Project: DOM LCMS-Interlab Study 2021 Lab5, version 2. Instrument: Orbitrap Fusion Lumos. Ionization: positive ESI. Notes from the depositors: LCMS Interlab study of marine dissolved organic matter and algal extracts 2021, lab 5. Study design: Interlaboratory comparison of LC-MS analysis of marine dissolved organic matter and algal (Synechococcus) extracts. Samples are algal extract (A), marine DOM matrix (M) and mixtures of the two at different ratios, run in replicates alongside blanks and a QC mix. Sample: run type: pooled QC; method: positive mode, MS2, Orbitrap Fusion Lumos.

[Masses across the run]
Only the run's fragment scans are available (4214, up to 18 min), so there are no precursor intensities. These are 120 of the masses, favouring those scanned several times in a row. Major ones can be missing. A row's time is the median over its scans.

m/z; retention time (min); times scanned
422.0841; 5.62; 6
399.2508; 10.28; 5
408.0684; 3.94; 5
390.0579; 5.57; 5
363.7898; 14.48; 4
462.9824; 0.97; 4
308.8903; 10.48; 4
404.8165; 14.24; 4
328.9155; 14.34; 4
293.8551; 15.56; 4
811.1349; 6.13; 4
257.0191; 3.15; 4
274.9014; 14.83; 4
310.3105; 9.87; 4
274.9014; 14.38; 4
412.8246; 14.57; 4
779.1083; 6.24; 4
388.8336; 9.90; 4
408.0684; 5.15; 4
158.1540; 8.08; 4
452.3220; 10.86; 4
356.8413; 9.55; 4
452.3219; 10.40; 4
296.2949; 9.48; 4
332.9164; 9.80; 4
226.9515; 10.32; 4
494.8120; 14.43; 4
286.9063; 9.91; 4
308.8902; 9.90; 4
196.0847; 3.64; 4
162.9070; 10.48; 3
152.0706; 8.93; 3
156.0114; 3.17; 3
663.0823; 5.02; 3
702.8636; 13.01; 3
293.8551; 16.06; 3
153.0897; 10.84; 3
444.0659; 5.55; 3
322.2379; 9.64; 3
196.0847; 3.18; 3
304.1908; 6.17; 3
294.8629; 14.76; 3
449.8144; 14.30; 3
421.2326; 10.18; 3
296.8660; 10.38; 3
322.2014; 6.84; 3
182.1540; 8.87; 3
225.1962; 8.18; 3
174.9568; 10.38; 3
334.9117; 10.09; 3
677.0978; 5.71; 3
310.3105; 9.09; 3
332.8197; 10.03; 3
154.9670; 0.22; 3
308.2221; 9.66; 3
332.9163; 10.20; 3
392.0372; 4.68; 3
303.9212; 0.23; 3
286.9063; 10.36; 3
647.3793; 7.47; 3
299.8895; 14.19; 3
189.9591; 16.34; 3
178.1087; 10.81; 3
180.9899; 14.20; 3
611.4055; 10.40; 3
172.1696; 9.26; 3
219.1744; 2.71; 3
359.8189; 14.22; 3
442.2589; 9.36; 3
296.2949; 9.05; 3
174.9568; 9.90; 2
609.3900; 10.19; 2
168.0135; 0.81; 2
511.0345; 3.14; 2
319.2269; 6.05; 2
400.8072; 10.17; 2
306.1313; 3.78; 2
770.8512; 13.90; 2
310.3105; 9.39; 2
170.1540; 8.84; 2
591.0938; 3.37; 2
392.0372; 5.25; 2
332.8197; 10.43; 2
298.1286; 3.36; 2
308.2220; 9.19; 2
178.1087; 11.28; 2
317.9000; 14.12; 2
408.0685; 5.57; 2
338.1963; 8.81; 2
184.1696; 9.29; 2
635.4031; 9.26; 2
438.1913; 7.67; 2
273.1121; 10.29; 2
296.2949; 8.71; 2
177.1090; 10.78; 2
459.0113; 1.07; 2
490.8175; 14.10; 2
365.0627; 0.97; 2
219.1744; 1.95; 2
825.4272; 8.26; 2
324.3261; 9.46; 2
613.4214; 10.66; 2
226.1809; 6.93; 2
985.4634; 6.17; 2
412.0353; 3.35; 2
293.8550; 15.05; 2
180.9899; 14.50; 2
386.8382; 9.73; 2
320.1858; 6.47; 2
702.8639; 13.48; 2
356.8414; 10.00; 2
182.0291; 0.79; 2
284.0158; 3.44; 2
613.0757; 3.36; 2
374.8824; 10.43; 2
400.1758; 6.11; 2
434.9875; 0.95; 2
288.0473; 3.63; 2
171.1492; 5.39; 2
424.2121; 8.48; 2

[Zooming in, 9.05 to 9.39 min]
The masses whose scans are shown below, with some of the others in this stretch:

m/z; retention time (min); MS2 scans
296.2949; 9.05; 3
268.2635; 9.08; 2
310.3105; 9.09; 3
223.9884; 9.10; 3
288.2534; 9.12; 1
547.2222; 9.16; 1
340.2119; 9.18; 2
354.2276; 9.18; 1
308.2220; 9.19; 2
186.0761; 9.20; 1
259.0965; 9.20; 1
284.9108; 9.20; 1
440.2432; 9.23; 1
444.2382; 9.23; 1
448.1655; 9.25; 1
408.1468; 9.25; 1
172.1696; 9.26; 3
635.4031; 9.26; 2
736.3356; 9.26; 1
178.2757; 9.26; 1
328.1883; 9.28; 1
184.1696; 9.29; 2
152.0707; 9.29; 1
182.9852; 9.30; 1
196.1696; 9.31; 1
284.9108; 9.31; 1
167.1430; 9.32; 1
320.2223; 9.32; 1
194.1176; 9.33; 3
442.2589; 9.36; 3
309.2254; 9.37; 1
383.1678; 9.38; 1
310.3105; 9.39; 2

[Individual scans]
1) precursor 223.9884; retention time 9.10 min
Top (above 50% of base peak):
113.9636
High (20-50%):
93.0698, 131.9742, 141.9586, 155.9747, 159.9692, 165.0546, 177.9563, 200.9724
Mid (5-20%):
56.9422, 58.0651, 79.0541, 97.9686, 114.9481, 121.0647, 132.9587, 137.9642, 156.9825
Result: Reads as inorganic or metal-containing ion. (p = 0.80)

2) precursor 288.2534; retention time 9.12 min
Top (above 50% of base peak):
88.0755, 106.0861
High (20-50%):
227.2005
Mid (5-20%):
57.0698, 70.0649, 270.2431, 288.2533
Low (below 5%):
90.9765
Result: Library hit: Lauryl diethanolamide; C16H33NO3; [M+H]+; N(CCO)(CCO)C(=O)CCCCCCCCCCC. Chain, branch and double-bond positions are not determined. Class: Lipids and lipid-like molecules / Fatty Acyls.
Peak formulas, by exact mass:
  288.2533 C16H34NO3+ precursor
  270.2431 C16H32NO2+
  227.2005 C14H27O2+
  106.0861 C4H12NO2+
  88.0755 C4H10NO+
  70.0649 C4H8N+
  57.0698 C4H9+

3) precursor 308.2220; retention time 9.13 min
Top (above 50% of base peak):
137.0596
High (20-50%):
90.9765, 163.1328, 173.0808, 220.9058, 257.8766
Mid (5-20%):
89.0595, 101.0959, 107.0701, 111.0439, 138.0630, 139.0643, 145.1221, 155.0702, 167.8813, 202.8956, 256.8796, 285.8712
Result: Ion formula C18H30NO3+; adduct and structure open. Some main peaks are unassigned, so the spectrum may be mixed.

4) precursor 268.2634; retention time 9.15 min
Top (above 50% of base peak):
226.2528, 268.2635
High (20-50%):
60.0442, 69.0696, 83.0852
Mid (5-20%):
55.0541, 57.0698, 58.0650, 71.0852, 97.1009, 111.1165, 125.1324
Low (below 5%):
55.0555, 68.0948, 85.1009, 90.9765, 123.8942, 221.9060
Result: Ion formula probably C17H34NO+. (p = 0.88).
Peak formulas, by exact mass:
  268.2635 C17H34NO+ precursor
  226.2528 C15H32N+
  125.1324 C9H17+
  111.1165 C8H15+
  97.1009 C7H13+
  85.1009 C6H13+
  83.0852 C6H11+
  71.0852 C5H11+
  69.0696 C5H9+
  60.0442 C2H6NO+
  58.0650 C3H8N+
  57.0698 C4H9+
  55.0541 C4H7+

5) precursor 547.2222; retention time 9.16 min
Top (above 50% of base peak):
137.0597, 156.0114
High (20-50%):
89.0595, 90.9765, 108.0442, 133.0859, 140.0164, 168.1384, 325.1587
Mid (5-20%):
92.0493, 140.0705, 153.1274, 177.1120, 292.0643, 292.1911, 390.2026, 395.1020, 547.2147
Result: Small ions: 168.1384 C10H18NO+, 153.1274 C10H17O+, 140.0705 C7H10NO2+, 137.0597 C8H9O2+, 133.0859 C6H13O3+, 108.0442 C6H6NO+, 92.0493 C6H6N+, 89.0595 C4H9O2+. Commonly read as 133.0859 (polyethylene glycol unit), 89.0595 (polyethylene glycol unit), though other structures fit. Candidate ion formulas, none certain: C26H35N4O7S+, score 0.11.

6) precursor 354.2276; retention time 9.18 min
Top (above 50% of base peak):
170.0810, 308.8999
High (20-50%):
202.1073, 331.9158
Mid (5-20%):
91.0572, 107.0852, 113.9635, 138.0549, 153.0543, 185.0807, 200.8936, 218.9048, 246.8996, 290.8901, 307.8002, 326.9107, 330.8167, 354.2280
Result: Ion formula probably C19H32NO5+. This spectrum alone may not be enough to confirm it. Some main peaks are unassigned, so the spectrum may be mixed.

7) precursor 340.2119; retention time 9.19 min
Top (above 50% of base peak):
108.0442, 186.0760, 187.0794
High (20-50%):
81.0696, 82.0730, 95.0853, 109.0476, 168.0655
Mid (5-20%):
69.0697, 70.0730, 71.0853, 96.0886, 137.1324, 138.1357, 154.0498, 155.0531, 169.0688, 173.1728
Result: Ion formula C18H30NO5+; adduct and structure open. (p = 1.00).
Peak formulas, by exact mass:
  186.0760 C8H12NO4+
  168.0655 C8H10NO3+
  154.0498 C7H8NO3+
  137.1324 C10H17+
  108.0442 C6H6NO+
  95.0853 C7H11+
  81.0696 C6H9+
  71.0853 C5H11+
  69.0697 C5H9+

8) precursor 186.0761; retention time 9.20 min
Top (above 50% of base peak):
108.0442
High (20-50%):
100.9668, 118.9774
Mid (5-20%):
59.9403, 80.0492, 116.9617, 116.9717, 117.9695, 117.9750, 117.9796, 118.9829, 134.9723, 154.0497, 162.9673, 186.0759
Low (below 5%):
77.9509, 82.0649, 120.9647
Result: Likely formula C8H11NO4 ([M+H]+, ion C8H12NO4+). (p = 0.81).
Peak formulas, by exact mass:
  186.0759 C8H12NO4+ precursor
  154.0497 C7H8NO3+
  108.0442 C6H6NO+
  82.0649 C5H8N+
  80.0492 C5H6N+

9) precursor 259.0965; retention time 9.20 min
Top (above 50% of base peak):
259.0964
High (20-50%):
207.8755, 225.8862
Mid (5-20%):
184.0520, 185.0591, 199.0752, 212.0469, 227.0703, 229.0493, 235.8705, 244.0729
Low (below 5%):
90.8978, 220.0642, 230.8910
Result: Likely formula C15H14O4 ([M+H]+, ion C15H15O4+).

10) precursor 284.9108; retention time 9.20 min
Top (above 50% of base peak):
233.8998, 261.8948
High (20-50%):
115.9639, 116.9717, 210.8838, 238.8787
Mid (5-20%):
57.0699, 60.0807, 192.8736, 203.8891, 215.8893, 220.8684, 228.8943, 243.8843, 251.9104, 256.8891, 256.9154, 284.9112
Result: Reads as inorganic or metal-containing ion. (p = 0.80)

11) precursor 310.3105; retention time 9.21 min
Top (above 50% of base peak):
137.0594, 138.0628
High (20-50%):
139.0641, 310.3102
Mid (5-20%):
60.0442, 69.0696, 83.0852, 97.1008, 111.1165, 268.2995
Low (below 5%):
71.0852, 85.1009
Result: Ion formula C20H40NO+; adduct and structure open. A better scan would help confirm this. Some main peaks are unassigned, so the spectrum may be mixed.

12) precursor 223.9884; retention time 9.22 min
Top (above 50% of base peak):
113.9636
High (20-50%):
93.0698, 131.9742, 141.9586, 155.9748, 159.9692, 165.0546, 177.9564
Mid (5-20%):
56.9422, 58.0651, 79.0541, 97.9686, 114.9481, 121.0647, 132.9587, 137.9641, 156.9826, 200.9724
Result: Reads as inorganic or metal-containing ion. (p = 0.80)

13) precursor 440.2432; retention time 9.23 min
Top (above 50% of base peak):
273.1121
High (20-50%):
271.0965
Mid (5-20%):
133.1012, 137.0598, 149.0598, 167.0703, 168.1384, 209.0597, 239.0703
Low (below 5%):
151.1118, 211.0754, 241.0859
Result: Likely formula C26H33NO5 ([M+H]+, ion C26H34NO5+). (p = 0.85).
Peak formulas, by exact mass:
  273.1121 C16H17O4+
  271.0965 C16H15O4+
  239.0703 C15H11O3+
  209.0597 C14H9O2+
  168.1384 C10H18NO+
  167.0703 C9H11O3+
  149.0598 C9H9O2+
  137.0598 C8H9O2+
  133.1012 C10H13+

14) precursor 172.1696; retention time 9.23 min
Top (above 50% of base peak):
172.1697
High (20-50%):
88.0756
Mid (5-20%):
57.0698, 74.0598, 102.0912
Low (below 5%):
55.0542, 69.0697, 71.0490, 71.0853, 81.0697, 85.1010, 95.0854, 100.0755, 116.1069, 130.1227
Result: [M+H]+ of C10H21NO, probably Decanamide, CCCCCCCCCC(N)=O. (p = 0.74).
Peak formulas, by exact mass:
  172.1697 C10H22NO+ precursor
  130.1227 C7H16NO+
  116.1069 C6H14NO+ (*CCCCCC(N)=O)
  102.0912 C5H12NO+ (*CCCCC(N)=O)
  95.0854 C7H11+
  88.0756 C4H10NO+ (*CCCC(N)=O)
  85.1010 C6H13+ (*CCCCCC)
  81.0697 C6H9+
  74.0598 C3H8NO+
  71.0853 C5H11+ (*CCCCC)
  71.0490 C4H7O+
  69.0697 C5H9+
  57.0698 C4H9+ (*CCCC)
  55.0542 C4H7+
Ranked candidates for C10H21NO [M+H]+:
  0.74 Decanamide, CCCCCCCCCC(N)=O
  0.26 not listed

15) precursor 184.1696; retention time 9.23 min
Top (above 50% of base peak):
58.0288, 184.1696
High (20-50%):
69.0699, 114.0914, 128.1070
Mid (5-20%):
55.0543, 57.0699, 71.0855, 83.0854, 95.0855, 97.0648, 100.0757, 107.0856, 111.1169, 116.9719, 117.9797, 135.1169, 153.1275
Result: Probably FA 10:1 amide of methylamine, C11H21NO, as [M+H]+. (p = 0.73).
Peak formulas, by exact mass:
  184.1696 C11H22NO+ precursor
  153.1275 C10H17O+
  135.1169 C10H15+
  128.1070 C7H14NO+
  114.0914 C6H12NO+
  111.1169 C8H15+
  107.0856 C8H11+
  100.0757 C5H10NO+
  97.0648 C6H9O+
  95.0855 C7H11+
  83.0854 C6H11+
  71.0855 C5H11+
  69.0699 C5H9+
  58.0288 C2H4NO+
  57.0699 C4H9+
  55.0543 C4H7+

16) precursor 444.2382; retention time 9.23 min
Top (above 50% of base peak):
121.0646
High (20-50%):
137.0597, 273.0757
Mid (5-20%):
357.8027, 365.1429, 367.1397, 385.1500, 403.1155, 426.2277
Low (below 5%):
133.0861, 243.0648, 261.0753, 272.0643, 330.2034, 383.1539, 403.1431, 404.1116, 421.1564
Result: Ion formula probably C25H34NO6+. (p = 0.63).
Peak formulas, by exact mass:
  426.2277 C25H32NO5+
  273.0757 C15H13O5+
  137.0597 C8H9O2+
  121.0646 C8H9O+

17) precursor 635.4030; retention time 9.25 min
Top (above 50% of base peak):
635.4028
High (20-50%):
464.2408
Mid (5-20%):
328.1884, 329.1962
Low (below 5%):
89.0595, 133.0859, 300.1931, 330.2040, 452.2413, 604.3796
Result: Small ions: 89.0595 C4H9O2+. Candidate ion formulas, none certain: C36H56N2NaO6+, score 0.15.

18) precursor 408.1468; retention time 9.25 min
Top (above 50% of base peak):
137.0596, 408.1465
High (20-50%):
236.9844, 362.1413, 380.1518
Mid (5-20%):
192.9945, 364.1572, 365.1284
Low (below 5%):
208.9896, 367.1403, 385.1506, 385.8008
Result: Precursor loses CO to 380.1518, CH2O2 to 362.1413. Small ions: 137.0596 C8H9O2+. Candidate ion formulas, none certain: C20H26NO6S+, score 0.11.

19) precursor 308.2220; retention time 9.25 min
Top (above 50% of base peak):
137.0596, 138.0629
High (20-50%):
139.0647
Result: Ion formula C18H30NO3+; adduct and structure open. Some main peaks are unassigned, so the spectrum may be mixed.

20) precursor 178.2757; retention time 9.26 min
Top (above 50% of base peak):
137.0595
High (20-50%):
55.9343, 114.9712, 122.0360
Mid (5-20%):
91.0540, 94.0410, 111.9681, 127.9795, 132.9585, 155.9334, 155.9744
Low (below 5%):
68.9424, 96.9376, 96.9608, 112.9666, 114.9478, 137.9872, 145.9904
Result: No confident match or formula.

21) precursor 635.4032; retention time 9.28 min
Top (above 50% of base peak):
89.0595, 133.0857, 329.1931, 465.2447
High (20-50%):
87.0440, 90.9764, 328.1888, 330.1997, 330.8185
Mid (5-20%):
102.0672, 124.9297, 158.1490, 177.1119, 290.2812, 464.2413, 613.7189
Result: Small ions: 133.0857 C6H13O3+, 89.0595 C4H9O2+, 87.0440 C4H7O2+. Commonly read as 133.0857 (polyethylene glycol unit), 89.0595 (polyethylene glycol unit), though other structures fit.

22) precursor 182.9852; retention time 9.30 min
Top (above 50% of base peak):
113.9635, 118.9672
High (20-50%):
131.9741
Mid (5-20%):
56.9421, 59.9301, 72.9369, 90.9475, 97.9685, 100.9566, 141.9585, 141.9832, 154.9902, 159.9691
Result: Reads as iron adduct ion (FeC5H7N2O2+). (p = 0.93)

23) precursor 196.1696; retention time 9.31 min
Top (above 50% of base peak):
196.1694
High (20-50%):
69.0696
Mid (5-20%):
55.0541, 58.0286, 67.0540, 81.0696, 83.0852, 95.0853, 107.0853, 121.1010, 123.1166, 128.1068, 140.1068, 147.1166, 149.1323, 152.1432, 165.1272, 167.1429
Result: Ion formula C12H22NO+; adduct and structure open. (p = 0.97).
Peak formulas, by exact mass:
  196.1694 C12H22NO+ precursor
  167.1429 C11H19O+
  165.1272 C11H17O+
  152.1432 C10H18N+
  149.1323 C11H17+
  147.1166 C11H15+
  140.1068 C8H14NO+
  128.1068 C7H14NO+
  123.1166 C9H15+
  121.1010 C9H13+
  107.0853 C8H11+
  95.0853 C7H11+
  83.0852 C6H11+
  81.0696 C6H9+
  69.0696 C5H9+
  67.0540 C5H7+
  58.0286 C2H4NO+
  55.0541 C4H7+

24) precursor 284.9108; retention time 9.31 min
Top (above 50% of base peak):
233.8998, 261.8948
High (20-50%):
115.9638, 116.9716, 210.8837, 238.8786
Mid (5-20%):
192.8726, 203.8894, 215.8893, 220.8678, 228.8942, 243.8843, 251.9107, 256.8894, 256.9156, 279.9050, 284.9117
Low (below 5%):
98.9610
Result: Reads as inorganic or metal-containing ion. (p = 0.80)

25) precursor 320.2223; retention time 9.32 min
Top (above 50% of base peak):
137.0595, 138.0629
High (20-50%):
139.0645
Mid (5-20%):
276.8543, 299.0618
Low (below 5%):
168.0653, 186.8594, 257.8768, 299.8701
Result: Ion formula probably C19H30NO3+. Some main peaks are unassigned, so the spectrum may be mixed.

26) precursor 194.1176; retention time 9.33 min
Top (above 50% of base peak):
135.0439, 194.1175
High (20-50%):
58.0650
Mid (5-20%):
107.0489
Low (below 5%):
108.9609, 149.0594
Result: Likely formula C11H16NO2 ([M]+, ion C11H16NO2+). (p = 0.88).
Peak formulas, by exact mass:
  194.1175 C11H16NO2+ precursor
  135.0439 C8H7O2+
  107.0489 C7H7O+
  58.0650 C3H8N+
Ranked candidates for C11H16NO2 [M]+:
  0.57 (4-carboxyphenyl)methyl-trimethylazanium, C[N+](C)(C)Cc1ccc(C(=O)O)cc1
  0.06 (3-carboxyphenyl)methyl-trimethylazanium, C[N+](C)(C)Cc1cccc(C(=O)O)c1
  0.37 not listed

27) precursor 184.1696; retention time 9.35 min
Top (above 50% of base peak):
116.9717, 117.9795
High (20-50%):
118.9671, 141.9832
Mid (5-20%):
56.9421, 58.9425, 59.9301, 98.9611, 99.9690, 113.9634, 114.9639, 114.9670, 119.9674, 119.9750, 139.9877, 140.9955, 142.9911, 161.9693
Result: Ion formula C11H22NO+; adduct and structure open. A better scan would help confirm this. Some main peaks are unassigned, so the spectrum may be mixed.

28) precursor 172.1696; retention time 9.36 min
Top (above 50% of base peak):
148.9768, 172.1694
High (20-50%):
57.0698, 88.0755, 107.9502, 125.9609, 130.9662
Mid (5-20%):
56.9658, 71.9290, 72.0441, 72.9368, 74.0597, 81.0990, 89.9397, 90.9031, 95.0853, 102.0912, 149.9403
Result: Likely formula C10H21NO ([M+H]+, ion C10H22NO+). Some main peaks are unassigned, so the spectrum may be mixed.

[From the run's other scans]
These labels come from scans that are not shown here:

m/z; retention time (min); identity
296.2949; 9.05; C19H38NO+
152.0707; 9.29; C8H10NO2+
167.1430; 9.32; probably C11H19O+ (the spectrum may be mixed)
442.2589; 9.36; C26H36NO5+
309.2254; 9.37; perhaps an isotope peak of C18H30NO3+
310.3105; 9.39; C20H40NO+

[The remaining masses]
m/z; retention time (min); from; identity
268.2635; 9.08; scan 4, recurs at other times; tentatively C17H34NO+ (perhaps background, or a peak's tail)
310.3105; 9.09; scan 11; probably C20H40NO+ (the spectrum may be mixed)
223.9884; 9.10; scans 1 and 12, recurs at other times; probably an inorganic or metal-containing ion (perhaps background, or a peak's tail)
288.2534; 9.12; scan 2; putatively Lauryl diethanolamide or an isomer, C16H33NO3 [M+H]+, usually a lab contaminant
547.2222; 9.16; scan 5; no label
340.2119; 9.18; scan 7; C18H30NO5+
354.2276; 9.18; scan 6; tentatively C19H32NO5+ (the spectrum may be mixed)
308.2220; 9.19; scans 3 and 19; probably C18H30NO3+ (the spectrum may be mixed)
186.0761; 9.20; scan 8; probably C8H11NO4 [M+H]+
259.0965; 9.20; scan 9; probably C15H14O4 [M+H]+
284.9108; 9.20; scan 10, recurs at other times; probably an inorganic or metal-containing ion (perhaps background, or a peak's tail)
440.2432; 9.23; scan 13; probably C26H33NO5 [M+H]+
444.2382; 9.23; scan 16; tentatively C25H34NO6+
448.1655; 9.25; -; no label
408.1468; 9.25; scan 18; no label
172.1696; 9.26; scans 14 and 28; likely Decanamide, C10H21NO [M+H]+
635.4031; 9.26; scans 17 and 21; no label
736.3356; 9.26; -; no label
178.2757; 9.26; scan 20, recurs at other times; no label (perhaps background, or a peak's tail)
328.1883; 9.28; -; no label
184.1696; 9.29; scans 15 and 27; likely FA 10:1 amide of methylamine, C11H21NO [M+H]+
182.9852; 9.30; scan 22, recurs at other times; probably an iron adduct ion (perhaps background, or a peak's tail)
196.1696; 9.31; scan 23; C12H22NO+
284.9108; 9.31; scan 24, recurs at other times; probably an inorganic or metal-containing ion (perhaps background, or a peak's tail)
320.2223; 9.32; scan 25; tentatively C19H30NO3+ (the spectrum may be mixed)
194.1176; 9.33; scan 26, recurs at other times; probably C11H16NO2 [M]+ (perhaps background, or a peak's tail)
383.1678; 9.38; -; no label